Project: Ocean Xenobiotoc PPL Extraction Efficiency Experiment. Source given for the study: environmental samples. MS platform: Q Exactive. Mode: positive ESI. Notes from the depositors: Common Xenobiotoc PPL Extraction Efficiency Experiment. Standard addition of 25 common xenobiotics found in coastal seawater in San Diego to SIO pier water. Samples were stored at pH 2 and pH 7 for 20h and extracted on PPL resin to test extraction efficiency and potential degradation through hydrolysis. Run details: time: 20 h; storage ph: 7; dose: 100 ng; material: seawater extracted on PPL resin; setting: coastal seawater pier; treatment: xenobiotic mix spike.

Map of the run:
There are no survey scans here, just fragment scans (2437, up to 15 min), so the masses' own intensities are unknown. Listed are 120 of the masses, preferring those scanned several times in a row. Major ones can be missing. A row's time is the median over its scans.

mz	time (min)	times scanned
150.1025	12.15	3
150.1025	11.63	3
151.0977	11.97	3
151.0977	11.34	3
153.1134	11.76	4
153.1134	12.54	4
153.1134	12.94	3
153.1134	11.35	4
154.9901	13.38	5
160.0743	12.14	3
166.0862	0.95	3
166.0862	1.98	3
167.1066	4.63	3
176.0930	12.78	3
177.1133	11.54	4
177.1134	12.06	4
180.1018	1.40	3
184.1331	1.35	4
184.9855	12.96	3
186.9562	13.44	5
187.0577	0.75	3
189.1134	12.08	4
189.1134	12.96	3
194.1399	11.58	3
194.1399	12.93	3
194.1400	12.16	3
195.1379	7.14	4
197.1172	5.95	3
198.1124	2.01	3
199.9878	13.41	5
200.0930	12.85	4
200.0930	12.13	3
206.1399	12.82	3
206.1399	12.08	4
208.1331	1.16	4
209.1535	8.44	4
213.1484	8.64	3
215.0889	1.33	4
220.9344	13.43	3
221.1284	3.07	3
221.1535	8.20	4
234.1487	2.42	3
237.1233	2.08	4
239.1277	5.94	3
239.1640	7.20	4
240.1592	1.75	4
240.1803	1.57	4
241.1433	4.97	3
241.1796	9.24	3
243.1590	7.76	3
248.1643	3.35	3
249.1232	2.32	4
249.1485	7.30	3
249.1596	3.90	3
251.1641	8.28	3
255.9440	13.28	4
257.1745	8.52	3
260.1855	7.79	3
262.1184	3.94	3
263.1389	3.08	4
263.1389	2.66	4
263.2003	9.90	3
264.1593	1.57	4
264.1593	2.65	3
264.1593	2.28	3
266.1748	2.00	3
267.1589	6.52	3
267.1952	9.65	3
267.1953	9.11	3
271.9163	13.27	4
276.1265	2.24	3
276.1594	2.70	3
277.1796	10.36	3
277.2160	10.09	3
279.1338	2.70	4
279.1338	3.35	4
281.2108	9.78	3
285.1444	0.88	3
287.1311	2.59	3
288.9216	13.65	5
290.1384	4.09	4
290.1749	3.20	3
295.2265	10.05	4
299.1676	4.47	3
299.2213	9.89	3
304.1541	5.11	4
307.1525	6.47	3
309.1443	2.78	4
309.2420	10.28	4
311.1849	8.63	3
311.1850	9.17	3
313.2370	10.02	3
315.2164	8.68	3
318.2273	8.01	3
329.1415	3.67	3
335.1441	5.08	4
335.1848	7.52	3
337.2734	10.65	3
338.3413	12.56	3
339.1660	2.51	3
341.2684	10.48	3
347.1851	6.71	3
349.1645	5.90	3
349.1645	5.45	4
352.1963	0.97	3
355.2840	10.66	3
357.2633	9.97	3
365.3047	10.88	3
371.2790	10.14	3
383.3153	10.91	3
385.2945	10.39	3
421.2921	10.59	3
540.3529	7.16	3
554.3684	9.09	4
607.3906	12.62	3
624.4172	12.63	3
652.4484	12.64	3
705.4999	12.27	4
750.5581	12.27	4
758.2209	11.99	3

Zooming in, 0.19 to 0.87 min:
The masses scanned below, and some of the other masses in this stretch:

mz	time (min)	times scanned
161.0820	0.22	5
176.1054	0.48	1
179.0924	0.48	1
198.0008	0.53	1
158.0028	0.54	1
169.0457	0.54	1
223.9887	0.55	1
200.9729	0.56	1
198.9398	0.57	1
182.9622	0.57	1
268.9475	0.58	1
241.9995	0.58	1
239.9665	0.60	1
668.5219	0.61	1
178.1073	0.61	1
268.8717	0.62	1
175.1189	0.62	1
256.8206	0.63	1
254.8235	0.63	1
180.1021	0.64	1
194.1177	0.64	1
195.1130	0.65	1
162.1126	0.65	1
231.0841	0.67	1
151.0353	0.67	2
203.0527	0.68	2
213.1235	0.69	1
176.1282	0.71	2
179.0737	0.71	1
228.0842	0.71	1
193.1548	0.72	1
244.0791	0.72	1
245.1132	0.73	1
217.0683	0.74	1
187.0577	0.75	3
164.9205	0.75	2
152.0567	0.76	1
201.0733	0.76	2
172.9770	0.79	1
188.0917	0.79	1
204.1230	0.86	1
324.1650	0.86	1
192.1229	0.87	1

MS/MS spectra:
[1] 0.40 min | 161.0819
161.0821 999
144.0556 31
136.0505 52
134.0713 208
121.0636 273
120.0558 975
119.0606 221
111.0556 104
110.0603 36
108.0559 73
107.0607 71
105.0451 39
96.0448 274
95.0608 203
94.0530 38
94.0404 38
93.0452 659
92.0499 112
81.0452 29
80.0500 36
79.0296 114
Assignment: Ion formula C8H9N4+; adduct and structure open.
Fragment ions: 161.0821 precursor; 134.0713 C7H8N3+ (loss of HCN); 121.0636 C6H7N3+•; 120.0558 C6H6N3+ (loss of C2H3N); 119.0606 C7H7N2+ (loss of CH2N2); 108.0559 C5H6N3+ (loss of C3H3N); 107.0607 C6H7N2+ (loss of C2H2N2); 105.0451 C6H5N2+ (loss of C2H4N2); 95.0608 C5H7N2+ (loss of C3H2N2); 93.0452 C5H5N2+ (loss of C3H4N2); 92.0499 C6H6N+ (loss of C2H3N3); 79.0296 C4H3N2+ (loss of C4H6N2)

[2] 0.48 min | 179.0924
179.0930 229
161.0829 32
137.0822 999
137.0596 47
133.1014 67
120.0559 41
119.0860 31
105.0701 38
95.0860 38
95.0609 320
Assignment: Ion formula C8H11N4O+; adduct and structure open.
Fragment ions: 179.0930 precursor; 137.0822 C6H9N4+ (loss of C2H2O); 120.0559 C6H6N3+ (loss of C2H5NO); 95.0609 C5H7N2+ (loss of C3H4N2O)

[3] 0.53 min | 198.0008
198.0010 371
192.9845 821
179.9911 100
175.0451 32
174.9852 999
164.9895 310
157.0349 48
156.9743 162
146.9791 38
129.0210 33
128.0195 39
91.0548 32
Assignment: Reads as calcium adduct ion (CaC5H8N3OS+).

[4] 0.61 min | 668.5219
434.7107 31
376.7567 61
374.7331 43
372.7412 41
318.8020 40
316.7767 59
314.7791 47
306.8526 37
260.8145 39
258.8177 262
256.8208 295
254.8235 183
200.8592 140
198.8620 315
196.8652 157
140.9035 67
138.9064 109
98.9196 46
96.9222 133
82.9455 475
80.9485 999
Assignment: Likely inorganic or metal-containing ion.

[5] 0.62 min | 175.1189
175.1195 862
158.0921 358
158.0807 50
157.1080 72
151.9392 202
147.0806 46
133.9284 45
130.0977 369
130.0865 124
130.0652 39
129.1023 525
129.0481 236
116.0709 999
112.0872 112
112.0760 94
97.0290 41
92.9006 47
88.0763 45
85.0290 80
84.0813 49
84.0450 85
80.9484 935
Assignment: Best ion formula, uncertain: C6H15N4O2+. This spectrum alone may not be enough to confirm it.

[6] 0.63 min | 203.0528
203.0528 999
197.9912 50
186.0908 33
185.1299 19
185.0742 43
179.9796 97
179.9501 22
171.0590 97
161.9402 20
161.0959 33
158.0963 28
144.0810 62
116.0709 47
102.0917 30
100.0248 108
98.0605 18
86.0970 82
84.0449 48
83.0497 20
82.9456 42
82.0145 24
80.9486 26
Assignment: Small ions: 98.0605 C5H8NO+, 84.0449 C4H6NO+. Commonly read as 84.0449 (glutamate or glutamine fragment), though other structures fit. No formula scored well. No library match.

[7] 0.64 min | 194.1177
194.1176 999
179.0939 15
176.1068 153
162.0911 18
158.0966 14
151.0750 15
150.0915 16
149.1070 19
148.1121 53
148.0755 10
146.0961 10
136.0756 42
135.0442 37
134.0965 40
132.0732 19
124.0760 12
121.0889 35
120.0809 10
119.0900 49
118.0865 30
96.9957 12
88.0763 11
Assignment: Ion C11H16NO2+, likely [M+H]+ of C11H15NO2; structure open.
Fragment ions: 194.1176 precursor; 176.1068 C11H14NO+ (loss of H2O); 162.0911 C10H12NO+ (loss of CH4O); 158.0966 C11H12N+ (loss of 2 H2O); 151.0750 C9H11O2+ (loss of C2H5N); 150.0915 C9H12NO+ (loss of C2H4O); 148.1121 C10H14N+ (loss of CH2O2); 148.0755 C9H10NO+ (loss of C2H6O); 146.0961 C10H12N+ (loss of CH4O2); 136.0756 C8H10NO+ (loss of C3H6O); 135.0442 C8H7O2+ (loss of C3H9N); 134.0965 C9H12N+ (loss of C2H4O2); 124.0760 C7H10NO+ (loss of C4H6O); 120.0809 C8H10N+ (loss of C3H6O2); 118.0865 C5H12NO2+ (loss of C6H4); 88.0763 C4H10NO+

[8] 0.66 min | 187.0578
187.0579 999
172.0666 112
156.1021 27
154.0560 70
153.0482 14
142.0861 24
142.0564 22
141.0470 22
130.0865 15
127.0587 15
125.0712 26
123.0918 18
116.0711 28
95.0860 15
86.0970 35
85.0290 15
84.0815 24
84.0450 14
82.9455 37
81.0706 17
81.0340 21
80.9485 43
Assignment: Small ions: 84.0450 C4H6NO+. No formula scored well. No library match.

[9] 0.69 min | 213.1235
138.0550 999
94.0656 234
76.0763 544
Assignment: Ion formula C10H17N2O3+; adduct and structure open. Another ion of the same compound would help confirm this.
Fragment ions: 138.0550 C7H8NO2+ (loss of C3H9NO); 94.0656 C6H8N+; 76.0763 C3H10NO+

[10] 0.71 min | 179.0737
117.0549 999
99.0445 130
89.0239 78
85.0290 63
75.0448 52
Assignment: (4-carboxy-3-hydroxybutyl)-dimethylsulfanium, C[S+](C)CCC(O)CC(=O)O or a close isomer (C7H15O3S, [M]+).
Fragment ions: 117.0549 C5H9O3+ (loss of C2H6S); 99.0445 C5H7O2+; 89.0239 C3H5O3+ (loss of C4H10S); 85.0290 C4H5O2+; 75.0448 C3H7O2+

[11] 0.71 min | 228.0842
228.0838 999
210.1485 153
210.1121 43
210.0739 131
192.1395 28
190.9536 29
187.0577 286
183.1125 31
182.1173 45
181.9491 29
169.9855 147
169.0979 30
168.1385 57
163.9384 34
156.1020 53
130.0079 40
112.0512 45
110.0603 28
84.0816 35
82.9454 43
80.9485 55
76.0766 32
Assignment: Best ion formula, uncertain: C8H15NNaO5+. This scan alone may not settle the call.

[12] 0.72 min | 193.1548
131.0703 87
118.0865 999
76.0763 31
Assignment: Best ion formula, uncertain: C8H21N2O3+. Another ion of the same compound would help confirm this.
Fragment ions: 118.0865 C5H12NO2+ (loss of C3H9NO)

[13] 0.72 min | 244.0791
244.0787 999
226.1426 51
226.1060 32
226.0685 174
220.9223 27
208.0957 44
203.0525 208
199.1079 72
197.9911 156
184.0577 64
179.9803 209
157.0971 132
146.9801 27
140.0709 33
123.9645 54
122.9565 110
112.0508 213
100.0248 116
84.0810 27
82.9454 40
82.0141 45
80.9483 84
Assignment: Best ion formula, uncertain: C8H15NNaO6+. Another ion of the same compound would help confirm this.

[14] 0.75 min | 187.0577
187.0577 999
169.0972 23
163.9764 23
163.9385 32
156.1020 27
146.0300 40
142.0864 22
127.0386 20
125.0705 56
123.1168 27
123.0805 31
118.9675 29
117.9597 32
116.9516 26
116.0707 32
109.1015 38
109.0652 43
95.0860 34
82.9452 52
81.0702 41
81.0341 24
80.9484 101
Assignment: Best ion formula, uncertain: C6H12NaO5+. This scan alone may not settle the call.

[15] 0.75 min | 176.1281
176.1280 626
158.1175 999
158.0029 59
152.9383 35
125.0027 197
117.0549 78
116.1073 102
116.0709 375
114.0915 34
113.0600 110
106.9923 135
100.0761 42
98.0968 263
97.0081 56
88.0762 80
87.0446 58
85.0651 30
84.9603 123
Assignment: Ion C8H18NO3+, likely [M+H]+ of C8H17NO3; structure open.
Fragment ions: 176.1280 precursor; 158.1175 C8H16NO2+ (loss of H2O); 117.0549 C5H9O3+ (loss of C3H9N); 116.1073 C6H14NO+ (loss of C2H4O2); 116.0709 C5H10NO2+ (loss of C3H8O); 113.0600 C6H9O2+; 100.0761 C5H10NO+ (loss of C3H8O2); 98.0968 C6H12N+ (loss of C2H6O3); 88.0762 C4H10NO+ (loss of C4H8O2); 87.0446 C4H7O2+ (loss of C4H11NO)
Ranked candidates for C8H17NO3 [M+H]+: Desosamine, CC(O)CC(C(O)C=O)N(C)C, p=0.26; not listed, p=0.74

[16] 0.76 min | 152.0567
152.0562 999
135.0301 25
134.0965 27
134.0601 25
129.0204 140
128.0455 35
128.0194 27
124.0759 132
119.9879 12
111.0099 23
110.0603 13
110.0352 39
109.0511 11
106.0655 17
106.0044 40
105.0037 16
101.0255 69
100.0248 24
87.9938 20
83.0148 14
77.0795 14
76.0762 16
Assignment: Ion formula C5H6N5O+; adduct and structure open.

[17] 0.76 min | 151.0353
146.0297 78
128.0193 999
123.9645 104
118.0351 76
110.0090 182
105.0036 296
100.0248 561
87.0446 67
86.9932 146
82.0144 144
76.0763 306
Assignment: Reads as magnesium adduct ion (MgC5H7N2O2+).

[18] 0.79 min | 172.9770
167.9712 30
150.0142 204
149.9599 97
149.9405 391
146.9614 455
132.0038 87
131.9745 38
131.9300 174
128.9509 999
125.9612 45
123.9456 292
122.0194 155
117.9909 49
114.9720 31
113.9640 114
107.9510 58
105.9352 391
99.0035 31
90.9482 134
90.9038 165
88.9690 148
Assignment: Likely inorganic or metal-containing ion.

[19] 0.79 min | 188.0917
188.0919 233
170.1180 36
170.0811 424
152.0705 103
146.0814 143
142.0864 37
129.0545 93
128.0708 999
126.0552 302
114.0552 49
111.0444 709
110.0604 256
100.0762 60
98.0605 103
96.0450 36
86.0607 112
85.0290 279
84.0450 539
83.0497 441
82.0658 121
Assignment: Ion formula C8H14NO4+; adduct and structure open. Class: Organooxygen compounds.
Fragment ions: 188.0919 precursor; 170.0811 C8H12NO3+ (loss of H2O); 152.0705 C8H10NO2+ (loss of 2 H2O); 146.0814 C6H12NO3+ (loss of C2H2O); 129.0545 C6H9O3+ (loss of C2H5NO); 128.0708 C6H10NO2+ (loss of C2H4O2); 126.0552 C6H8NO2+ (loss of C2H6O2); 114.0552 C5H8NO2+ (loss of C3H6O2); 111.0444 C6H7O2+ (loss of C2H7NO2); 110.0604 C6H8NO+ (loss of C2H6O3); 100.0762 C5H10NO+ (loss of C3H4O3); 98.0605 C5H8NO+ (loss of C3H6O3); 86.0607 C4H8NO+; 85.0290 C4H5O2+; 84.0450 C4H6NO+; 83.0497 C5H7O+; 82.0658 C5H8N+

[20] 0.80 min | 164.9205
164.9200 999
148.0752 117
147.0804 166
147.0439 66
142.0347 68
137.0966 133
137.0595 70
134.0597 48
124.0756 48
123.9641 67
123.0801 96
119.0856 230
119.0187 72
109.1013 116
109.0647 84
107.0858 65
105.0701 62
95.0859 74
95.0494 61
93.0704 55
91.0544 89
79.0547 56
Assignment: No formula scored well. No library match.

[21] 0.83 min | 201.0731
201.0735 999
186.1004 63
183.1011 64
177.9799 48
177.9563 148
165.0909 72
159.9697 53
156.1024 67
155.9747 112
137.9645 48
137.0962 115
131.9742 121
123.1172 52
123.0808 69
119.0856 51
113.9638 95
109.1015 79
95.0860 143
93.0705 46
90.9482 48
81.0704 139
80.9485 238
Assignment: Best ion formula, uncertain: C7H14NaO5+. This scan alone may not settle the call.

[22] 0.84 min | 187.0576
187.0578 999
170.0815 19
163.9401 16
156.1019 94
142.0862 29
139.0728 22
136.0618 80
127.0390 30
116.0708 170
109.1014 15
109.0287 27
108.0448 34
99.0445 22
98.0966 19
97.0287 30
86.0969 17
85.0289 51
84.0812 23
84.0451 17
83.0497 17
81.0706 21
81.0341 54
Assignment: Small ions: 136.0618 C5H6N5+, 108.0448 C6H6NO+. Commonly read as 136.0618 (protonated adenine), though other structures fit. No formula scored well. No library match.

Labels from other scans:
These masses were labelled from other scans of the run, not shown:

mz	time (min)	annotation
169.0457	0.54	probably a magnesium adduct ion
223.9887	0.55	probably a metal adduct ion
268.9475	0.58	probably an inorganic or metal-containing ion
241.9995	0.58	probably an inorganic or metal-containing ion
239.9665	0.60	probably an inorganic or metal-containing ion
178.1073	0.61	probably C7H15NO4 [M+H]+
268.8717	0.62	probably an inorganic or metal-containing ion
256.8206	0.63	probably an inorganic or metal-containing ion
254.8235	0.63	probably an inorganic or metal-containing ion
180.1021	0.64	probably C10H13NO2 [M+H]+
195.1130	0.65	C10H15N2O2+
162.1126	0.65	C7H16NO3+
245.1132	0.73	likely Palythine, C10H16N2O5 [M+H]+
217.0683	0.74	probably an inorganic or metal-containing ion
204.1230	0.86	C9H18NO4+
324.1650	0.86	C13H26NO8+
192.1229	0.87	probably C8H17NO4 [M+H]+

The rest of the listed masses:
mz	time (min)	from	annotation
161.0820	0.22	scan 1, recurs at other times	C8H9N4+ (perhaps background, or a peak's tail)
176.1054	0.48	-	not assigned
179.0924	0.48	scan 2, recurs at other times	C8H11N4O+ (perhaps background, or a peak's tail)
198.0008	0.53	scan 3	probably a calcium adduct ion
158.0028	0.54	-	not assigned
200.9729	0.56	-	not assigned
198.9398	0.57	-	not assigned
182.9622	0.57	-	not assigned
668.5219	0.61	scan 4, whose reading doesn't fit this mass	not assigned
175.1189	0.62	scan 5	tentatively C6H15N4O2+
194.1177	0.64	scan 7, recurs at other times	probably C11H15NO2 [M+H]+ (perhaps background, or a peak's tail)
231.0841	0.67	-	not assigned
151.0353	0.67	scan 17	probably a magnesium adduct ion
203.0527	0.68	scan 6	not assigned
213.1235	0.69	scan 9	probably C10H17N2O3+
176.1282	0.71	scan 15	probably C8H17NO3 [M+H]+
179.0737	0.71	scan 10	(4-carboxy-3-hydroxybutyl)-dimethylsulfanium or an isomer, C7H15O3S [M]+
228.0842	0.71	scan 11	tentatively C8H15NNaO5+
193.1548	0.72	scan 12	tentatively C8H21N2O3+
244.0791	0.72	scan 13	tentatively C8H15NNaO6+
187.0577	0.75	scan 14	tentatively C6H12NaO5+
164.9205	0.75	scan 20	not assigned
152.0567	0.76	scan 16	probably C5H6N5O+
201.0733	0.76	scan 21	tentatively C7H14NaO5+
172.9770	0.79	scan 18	probably an inorganic or metal-containing ion
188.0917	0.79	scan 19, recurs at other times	C8H14NO4+ (perhaps background, or a peak's tail)